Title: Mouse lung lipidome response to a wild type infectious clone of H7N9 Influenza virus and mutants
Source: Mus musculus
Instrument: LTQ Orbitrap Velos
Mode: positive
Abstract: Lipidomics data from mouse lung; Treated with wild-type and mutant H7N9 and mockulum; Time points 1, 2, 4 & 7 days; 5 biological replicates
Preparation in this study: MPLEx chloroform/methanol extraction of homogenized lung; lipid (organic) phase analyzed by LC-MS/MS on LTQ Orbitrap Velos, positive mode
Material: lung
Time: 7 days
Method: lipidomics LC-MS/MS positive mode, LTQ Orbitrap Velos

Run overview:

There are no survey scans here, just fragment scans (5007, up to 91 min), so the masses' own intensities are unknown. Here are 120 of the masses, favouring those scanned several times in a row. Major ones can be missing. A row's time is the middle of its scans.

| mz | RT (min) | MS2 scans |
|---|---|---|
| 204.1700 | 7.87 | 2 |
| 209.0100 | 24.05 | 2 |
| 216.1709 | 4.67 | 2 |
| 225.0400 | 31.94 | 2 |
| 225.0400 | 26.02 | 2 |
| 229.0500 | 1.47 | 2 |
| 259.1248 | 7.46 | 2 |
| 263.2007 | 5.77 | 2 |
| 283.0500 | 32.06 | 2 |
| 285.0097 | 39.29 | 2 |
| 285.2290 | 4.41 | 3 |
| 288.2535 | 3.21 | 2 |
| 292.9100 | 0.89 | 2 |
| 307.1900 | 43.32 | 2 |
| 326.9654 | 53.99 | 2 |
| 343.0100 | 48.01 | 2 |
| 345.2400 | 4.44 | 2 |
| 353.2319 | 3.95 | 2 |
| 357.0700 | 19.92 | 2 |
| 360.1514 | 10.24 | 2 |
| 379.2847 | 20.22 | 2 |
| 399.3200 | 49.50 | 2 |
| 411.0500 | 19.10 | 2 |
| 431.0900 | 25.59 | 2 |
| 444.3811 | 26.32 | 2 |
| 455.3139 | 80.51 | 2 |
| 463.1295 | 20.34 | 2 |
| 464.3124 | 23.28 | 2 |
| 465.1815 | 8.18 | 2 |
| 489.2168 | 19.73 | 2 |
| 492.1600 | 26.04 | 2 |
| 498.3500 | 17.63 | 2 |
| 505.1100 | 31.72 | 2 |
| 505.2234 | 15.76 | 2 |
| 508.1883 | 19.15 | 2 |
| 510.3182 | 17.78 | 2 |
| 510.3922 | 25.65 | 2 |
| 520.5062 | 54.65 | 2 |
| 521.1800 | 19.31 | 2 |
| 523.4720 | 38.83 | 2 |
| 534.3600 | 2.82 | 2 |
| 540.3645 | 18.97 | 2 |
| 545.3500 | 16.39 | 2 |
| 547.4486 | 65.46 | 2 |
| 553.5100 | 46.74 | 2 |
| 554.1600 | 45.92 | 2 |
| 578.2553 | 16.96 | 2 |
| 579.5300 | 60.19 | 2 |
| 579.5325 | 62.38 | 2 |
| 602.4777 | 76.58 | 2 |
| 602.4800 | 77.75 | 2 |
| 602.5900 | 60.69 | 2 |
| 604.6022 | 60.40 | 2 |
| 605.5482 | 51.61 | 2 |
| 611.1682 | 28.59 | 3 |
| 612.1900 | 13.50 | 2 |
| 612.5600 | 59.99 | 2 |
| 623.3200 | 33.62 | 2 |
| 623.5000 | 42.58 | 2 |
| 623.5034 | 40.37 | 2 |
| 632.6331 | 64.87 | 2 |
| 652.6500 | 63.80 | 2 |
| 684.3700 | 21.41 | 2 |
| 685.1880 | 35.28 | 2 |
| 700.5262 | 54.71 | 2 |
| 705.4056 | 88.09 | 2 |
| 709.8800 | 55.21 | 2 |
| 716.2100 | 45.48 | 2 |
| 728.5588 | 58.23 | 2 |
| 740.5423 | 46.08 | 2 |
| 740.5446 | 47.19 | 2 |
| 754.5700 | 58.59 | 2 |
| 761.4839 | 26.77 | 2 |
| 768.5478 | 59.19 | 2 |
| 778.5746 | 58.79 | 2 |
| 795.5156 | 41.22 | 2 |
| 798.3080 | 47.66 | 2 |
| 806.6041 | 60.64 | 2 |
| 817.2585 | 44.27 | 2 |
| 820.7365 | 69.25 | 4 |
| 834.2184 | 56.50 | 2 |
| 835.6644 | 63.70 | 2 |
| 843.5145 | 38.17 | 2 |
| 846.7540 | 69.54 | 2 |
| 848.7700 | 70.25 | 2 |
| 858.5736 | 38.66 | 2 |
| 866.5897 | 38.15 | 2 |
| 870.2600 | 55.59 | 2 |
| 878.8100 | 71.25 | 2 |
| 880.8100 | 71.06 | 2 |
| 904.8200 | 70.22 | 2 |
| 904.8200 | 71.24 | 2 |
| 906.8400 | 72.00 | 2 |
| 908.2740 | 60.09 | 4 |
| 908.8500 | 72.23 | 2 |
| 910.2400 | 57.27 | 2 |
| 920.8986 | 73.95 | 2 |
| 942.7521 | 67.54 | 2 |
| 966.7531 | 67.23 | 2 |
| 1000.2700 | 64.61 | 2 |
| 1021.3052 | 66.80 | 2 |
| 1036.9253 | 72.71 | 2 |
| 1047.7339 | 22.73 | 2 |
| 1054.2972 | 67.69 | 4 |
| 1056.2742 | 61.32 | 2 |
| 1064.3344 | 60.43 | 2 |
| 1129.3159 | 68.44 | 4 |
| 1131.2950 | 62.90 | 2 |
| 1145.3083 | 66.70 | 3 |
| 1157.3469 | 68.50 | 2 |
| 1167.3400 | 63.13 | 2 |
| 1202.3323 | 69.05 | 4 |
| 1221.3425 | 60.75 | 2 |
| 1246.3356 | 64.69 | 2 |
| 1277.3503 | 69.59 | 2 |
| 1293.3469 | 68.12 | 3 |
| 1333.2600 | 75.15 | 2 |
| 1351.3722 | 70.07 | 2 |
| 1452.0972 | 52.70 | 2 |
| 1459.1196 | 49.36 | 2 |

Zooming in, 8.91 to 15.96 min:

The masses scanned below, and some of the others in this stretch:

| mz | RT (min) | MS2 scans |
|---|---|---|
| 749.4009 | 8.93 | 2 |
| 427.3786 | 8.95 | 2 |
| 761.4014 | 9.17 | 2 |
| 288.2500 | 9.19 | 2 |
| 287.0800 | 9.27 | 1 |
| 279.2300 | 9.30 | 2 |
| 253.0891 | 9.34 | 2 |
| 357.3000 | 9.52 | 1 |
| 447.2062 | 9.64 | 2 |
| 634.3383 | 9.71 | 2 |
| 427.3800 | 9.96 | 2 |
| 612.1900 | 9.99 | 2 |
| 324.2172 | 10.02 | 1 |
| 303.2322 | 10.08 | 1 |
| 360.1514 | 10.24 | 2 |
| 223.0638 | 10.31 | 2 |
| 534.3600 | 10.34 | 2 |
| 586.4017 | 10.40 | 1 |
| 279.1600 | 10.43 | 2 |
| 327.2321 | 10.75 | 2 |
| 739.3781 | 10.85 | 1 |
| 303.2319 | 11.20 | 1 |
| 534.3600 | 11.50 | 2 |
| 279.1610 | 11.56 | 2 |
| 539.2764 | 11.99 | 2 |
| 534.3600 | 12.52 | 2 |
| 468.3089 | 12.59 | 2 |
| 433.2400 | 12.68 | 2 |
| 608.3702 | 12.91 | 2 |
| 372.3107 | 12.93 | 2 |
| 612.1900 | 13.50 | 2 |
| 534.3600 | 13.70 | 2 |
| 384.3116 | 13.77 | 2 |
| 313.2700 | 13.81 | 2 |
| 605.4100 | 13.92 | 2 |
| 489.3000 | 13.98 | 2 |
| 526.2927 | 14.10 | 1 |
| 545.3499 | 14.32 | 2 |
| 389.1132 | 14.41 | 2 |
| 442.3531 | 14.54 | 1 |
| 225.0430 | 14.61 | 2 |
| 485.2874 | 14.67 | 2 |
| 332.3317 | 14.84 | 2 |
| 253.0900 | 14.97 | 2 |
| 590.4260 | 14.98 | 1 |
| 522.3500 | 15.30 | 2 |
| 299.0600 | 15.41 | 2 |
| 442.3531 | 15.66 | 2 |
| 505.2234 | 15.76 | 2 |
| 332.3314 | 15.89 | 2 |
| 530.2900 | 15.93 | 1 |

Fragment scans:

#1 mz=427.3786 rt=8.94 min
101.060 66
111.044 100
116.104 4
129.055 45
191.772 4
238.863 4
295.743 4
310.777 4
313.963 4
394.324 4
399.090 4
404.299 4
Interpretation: Likely formula C26H50O4 ([M+H]+, ion C26H51O4+). Class: Fatty Acyls.
Structure candidates for C26H50O4 [M+H]+, most likely first: bis(8-methylnonyl) hexanedioate, CC(C)CCCCCCCOC(=O)CCCCC(=O)OCCCCCCCC(C)C (21%); didecyl hexanedioate, CCCCCCCCCCOC(=O)CCCCC(=O)OCCCCCCCCCC (8%); bis(5-methyl-2-propan-2-ylhexyl) hexanedioate, CC(C)CCC(COC(=O)CCCCC(=O)OCC(CCC(C)C)C(C)C)C(C)C (3%); none of these (68%)
Annotated peaks: 101.060 = C5H9O2+; 111.044 = C6H7O2+; 129.055 = C6H9O3+

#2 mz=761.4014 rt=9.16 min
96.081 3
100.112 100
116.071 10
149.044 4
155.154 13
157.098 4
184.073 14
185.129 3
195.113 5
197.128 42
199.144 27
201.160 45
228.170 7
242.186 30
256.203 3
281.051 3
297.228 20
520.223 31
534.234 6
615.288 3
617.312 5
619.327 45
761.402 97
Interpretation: Low-mass fragments fit 155.154 C9H19N2+, 116.071 C5H10NO2+, 100.112 C6H14N+.

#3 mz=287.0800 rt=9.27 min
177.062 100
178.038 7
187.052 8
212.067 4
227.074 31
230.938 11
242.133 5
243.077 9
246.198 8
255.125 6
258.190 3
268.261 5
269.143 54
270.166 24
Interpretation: Ion formula probably C9H21O6P2+. Much of the strong signal is not assigned to this ion.

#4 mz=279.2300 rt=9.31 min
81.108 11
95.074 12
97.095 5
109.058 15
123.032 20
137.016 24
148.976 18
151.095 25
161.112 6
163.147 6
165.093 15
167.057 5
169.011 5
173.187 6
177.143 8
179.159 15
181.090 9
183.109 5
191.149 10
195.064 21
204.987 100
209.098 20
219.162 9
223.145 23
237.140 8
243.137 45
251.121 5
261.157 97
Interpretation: Composition C18H31O2+; not identified further. This scan alone may not settle the call. Much of the strong signal is not assigned to this ion.

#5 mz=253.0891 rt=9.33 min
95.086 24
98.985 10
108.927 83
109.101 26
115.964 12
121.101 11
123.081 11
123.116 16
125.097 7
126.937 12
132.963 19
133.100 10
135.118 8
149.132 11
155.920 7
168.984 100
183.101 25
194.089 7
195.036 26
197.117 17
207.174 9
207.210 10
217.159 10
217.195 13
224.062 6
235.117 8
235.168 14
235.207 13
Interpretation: Low-mass fragments fit 149.132 C11H17+, 135.118 C10H15+, 125.097 C8H13O+, 123.116 C9H15+, 123.081 C8H11O+, 121.101 C9H13+, 109.101 C8H13+, 95.086 C7H11+.

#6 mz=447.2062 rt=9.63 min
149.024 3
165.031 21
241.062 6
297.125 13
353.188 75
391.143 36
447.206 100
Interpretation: Candidate ion formulas, none certain: C21H37O6P2+ 0.29. Precursor loses C4H8 to 391.143.

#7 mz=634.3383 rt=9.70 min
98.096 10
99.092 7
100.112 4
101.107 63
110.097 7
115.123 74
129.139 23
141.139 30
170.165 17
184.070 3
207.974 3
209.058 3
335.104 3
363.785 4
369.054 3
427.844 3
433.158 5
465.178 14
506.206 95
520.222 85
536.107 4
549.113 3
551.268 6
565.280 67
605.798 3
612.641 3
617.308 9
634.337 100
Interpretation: Candidate ion formulas, none certain: C38H44N5O4+ 0.18. Low-mass fragments fit 170.165 C9H20N3+, 141.139 C8H17N2+, 129.139 C7H17N2+, 115.123 C6H15N2+, 110.097 C7H12N+, 101.107 C5H13N2+, 99.092 C5H11N2+, 98.096 C6H12N+.

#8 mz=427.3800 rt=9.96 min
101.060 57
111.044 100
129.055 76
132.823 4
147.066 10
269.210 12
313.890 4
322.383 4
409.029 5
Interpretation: Likely formula C26H50O4 ([M+H]+, ion C26H51O4+).
Structure candidates for C26H50O4 [M+H]+, most likely first: bis(8-methylnonyl) hexanedioate, CC(C)CCCCCCCOC(=O)CCCCC(=O)OCCCCCCCC(C)C (21%); didecyl hexanedioate, CCCCCCCCCCOC(=O)CCCCC(=O)OCCCCCCCCCC (8%); bis(5-methyl-2-propan-2-ylhexyl) hexanedioate, CC(C)CCC(COC(=O)CCCCC(=O)OCC(CCC(C)C)C(C)C)C(C)C (3%); none of these (68%)
Annotated peaks: 101.060 = C5H9O2+; 111.044 = C6H7O2+; 129.055 = C6H9O3+; 147.066 = C6H11O4+

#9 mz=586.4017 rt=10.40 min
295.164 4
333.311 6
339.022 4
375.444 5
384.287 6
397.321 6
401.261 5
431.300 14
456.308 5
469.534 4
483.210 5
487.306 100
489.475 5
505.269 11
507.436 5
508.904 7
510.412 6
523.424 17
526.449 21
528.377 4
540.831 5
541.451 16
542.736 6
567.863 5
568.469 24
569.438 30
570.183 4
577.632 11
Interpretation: Unassigned.

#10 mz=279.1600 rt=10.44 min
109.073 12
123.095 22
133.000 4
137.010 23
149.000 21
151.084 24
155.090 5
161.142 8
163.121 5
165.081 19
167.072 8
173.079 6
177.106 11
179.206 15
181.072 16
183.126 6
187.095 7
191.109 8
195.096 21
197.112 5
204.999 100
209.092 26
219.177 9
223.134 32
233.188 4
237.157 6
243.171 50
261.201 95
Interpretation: Composition C16H23O4+; not identified further. This scan alone may not settle the call. Much of the strong signal is not assigned to this ion.

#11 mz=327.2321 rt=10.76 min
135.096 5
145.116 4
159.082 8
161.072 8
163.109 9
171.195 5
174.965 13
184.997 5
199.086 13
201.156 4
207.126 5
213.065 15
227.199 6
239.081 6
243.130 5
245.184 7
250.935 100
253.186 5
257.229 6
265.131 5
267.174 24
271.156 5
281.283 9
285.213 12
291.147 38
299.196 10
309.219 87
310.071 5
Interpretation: Ion formula probably C22H31O2+. Much of the strong signal is not assigned to this ion.

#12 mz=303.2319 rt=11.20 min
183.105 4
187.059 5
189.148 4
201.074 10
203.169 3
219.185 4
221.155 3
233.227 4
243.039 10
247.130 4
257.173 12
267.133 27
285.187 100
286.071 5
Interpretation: Ion formula probably C20H31O2+. Much of the strong signal is not assigned to this ion.

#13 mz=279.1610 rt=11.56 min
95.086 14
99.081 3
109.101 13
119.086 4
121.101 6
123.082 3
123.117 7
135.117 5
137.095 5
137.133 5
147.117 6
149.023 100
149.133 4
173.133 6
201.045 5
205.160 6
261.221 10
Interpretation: Likely formula C16H22O4 ([M+H]+, ion C16H23O4+).
Structure candidates for C16H22O4 [M+H]+, most likely first: Dibutyl phthalate, CCCCOC(=O)c1ccccc1C(=O)OCCCC (20%); Diisobutyl phthalate, CC(C)COC(=O)c1ccccc1C(=O)OCC(C)C (11%); MEHP, CCCCC(CC)COC(=O)c1ccccc1C(=O)O (6%); Octyl hydrogen phthalate, CCCCCCCCOC(=O)c1ccccc1C(=O)O (4%); none of these (59%)
Annotated peaks: 95.086 = C7H11+ loss of C9H12O4; 109.101 = C8H13+ loss of C8H10O4; 119.086 = C9H11+ loss of C7H12O4; 121.101 = C9H13+ loss of C7H10O4; 123.117 = C9H15+ loss of C7H8O4; 135.117 = C10H15+ loss of C6H8O4; 137.133 = C10H17+ loss of C6H6O4; 147.117 = C11H15+ loss of C5H8O4; 149.023 = C8H5O3+ loss of C8H18O; 173.133 = C13H17+ loss of C3H6O4

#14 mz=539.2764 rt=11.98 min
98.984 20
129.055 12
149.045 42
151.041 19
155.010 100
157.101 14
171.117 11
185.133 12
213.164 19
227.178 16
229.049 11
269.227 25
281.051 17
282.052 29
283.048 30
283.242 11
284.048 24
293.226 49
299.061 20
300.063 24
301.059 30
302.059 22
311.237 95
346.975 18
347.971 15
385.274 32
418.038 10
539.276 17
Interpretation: Low-mass fragments fit 171.117 C13H15+, 157.101 C12H13+, 129.055 C6H9O3+.

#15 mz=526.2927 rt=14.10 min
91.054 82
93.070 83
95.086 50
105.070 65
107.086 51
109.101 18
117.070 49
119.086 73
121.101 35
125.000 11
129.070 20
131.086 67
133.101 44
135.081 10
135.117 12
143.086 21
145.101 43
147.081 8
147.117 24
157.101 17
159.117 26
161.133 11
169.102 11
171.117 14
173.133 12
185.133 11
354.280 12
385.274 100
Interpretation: Composition C27H45NO7P+; not identified further. Class: Glycerophospholipids.
Annotated peaks: 91.054 = C7H7+; 93.070 = C7H9+; 95.086 = C7H11+; 105.070 = C8H9+; 107.086 = C8H11+; 109.101 = C8H13+; 117.070 = C9H9+; 119.086 = C9H11+; 121.101 = C9H13+; 125.000 = C2H6O4P+; 129.070 = C10H9+; 131.086 = C10H11+; 133.101 = C10H13+; 135.081 = C9H11O+; 135.117 = C10H15+; 143.086 = C11H11+; 145.101 = C11H13+; 147.081 = C10H11O+; 147.117 = C11H15+; 157.101 = C12H13+; 159.117 = C12H15+; 161.133 = C12H17+; 169.102 = C13H13+; 171.117 = C13H15+; 173.133 = C13H17+; 185.133 = C14H17+; 354.280 = C24H36NO+ loss of C3H9O6P; 385.274 = C25H37O3+ loss of C2H8NO4P

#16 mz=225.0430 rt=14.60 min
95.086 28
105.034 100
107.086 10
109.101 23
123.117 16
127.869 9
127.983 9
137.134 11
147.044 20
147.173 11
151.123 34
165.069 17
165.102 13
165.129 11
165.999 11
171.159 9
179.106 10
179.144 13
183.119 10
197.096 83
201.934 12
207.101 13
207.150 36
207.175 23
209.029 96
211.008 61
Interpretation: No annotation.

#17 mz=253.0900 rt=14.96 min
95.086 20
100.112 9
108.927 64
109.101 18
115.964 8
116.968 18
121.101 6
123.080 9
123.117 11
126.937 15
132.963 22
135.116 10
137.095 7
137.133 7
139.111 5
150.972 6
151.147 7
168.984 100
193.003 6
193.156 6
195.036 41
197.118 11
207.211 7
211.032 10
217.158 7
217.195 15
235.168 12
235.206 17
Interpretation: Low-mass fragments fit 135.116 C10H15+, 123.117 C9H15+, 121.101 C9H13+, 109.101 C8H13+, 95.086 C7H11+.

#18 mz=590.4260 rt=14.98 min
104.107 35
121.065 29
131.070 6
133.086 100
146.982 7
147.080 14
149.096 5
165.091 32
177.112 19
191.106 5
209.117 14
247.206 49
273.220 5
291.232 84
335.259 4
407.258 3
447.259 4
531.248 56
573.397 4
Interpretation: Composition C31H60NO9+; not identified further. Class: Phenol ethers.
Annotated peaks: 121.065 = C8H9O+; 131.070 = C6H11O3+; 147.080 = C10H11O+; 149.096 = C10H13O+; 165.091 = C10H13O2+; 191.106 = C12H15O2+; 209.117 = C12H17O3+; 247.206 = C17H27O+; 291.232 = C19H31O2+; 447.259 = C22H39O9+ loss of C9H21N

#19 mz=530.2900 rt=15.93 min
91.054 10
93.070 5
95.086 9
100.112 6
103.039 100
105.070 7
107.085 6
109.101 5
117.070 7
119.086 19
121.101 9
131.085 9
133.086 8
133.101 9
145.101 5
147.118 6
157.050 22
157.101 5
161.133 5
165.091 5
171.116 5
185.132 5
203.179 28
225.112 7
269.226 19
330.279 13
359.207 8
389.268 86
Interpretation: Likely formula C26H44NO8P ([M+H]+, ion C26H45NO8P+). Class: Glycerophospholipids.
Structure candidates for C26H44NO8P [M+H]+, most likely first: CCCCCC=CCC=CCC=CCC=CCCCC(=O)OCC(COP(=O)(O)OCCN)OC=O (in silico) (7%); CCCCCC=CCC=CCC=CCC=CCCCC(=O)OC(COC=O)COP(=O)(O)OCCN (in silico) (6%); none of these (87%)
Annotated peaks: 91.054 = C7H7+; 93.070 = C7H9+; 95.086 = C7H11+; 100.112 = C6H14N+; 103.039 = C4H7O3+; 105.070 = C8H9+; 107.085 = C8H11+; 109.101 = C8H13+; 117.070 = C9H9+; 119.086 = C9H11+; 121.101 = C9H13+; 131.085 = C10H11+; 133.086 = C6H13O3+; 133.101 = C10H13+; 145.101 = C11H13+; 147.118 = C11H15+; 157.050 = C7H9O4+; 157.101 = C12H13+; 161.133 = C12H17+; 165.091 = C10H13O2+; 171.116 = C13H15+; 185.132 = C14H17+; 203.179 = C15H23+; 225.112 = C12H17O4+; 269.226 = C20H29+; 330.279 = C22H36NO+; 389.268 = C24H37O4+ loss of C2H8NO4P

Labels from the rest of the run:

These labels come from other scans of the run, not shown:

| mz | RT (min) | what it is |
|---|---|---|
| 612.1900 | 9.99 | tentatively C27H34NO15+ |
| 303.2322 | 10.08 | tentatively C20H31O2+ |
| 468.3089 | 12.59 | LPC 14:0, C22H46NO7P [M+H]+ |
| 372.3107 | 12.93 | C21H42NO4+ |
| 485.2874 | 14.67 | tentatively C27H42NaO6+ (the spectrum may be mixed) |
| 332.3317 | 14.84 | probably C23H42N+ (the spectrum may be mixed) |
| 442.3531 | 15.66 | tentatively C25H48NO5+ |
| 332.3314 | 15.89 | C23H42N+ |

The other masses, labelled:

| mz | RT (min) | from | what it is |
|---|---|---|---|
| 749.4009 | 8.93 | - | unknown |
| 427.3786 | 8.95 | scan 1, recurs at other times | probably C26H50O4 [M+H]+ (perhaps background, or a peak's tail) |
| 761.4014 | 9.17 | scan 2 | unknown |
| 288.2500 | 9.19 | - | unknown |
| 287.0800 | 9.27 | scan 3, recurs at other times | tentatively C9H21O6P2+ (the spectrum may be mixed) (perhaps background, or a peak's tail) |
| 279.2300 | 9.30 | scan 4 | probably C18H31O2+ (the spectrum may be mixed) |
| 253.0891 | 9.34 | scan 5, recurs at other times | unknown (perhaps background, or a peak's tail) |
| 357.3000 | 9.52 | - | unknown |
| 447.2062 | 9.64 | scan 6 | unknown |
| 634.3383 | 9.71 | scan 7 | unknown |
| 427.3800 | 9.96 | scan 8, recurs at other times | probably C26H50O4 [M+H]+ (perhaps background, or a peak's tail) |
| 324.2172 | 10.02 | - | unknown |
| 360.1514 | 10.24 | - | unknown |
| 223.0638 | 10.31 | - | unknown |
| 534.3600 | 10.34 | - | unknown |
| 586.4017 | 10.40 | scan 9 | unknown |
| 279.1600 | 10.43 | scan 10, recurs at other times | probably C16H23O4+ (the spectrum may be mixed) (perhaps background, or a peak's tail) |
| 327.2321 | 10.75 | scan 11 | tentatively C22H31O2+ (the spectrum may be mixed) |
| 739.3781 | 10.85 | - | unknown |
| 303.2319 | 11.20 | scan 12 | tentatively C20H31O2+ (the spectrum may be mixed) |
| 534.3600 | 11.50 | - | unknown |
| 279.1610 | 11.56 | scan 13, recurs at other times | probably C16H22O4 [M+H]+ (perhaps background, or a peak's tail) |
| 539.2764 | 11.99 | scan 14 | unknown |
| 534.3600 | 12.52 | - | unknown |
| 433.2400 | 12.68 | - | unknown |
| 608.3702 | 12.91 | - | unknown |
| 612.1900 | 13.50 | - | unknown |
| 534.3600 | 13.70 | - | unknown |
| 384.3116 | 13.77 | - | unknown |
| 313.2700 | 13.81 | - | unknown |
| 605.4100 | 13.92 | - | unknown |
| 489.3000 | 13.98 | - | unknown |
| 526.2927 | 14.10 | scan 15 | C27H45NO7P+ |
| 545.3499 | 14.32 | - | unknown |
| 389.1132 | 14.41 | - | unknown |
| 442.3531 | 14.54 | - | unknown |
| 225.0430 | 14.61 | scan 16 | unknown |
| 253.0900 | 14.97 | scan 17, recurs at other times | unknown (perhaps background, or a peak's tail) |
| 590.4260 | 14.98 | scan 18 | C31H60NO9+ |
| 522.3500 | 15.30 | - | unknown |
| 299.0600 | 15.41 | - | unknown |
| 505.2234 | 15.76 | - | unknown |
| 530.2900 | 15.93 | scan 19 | probably C26H44NO8P [M+H]+ |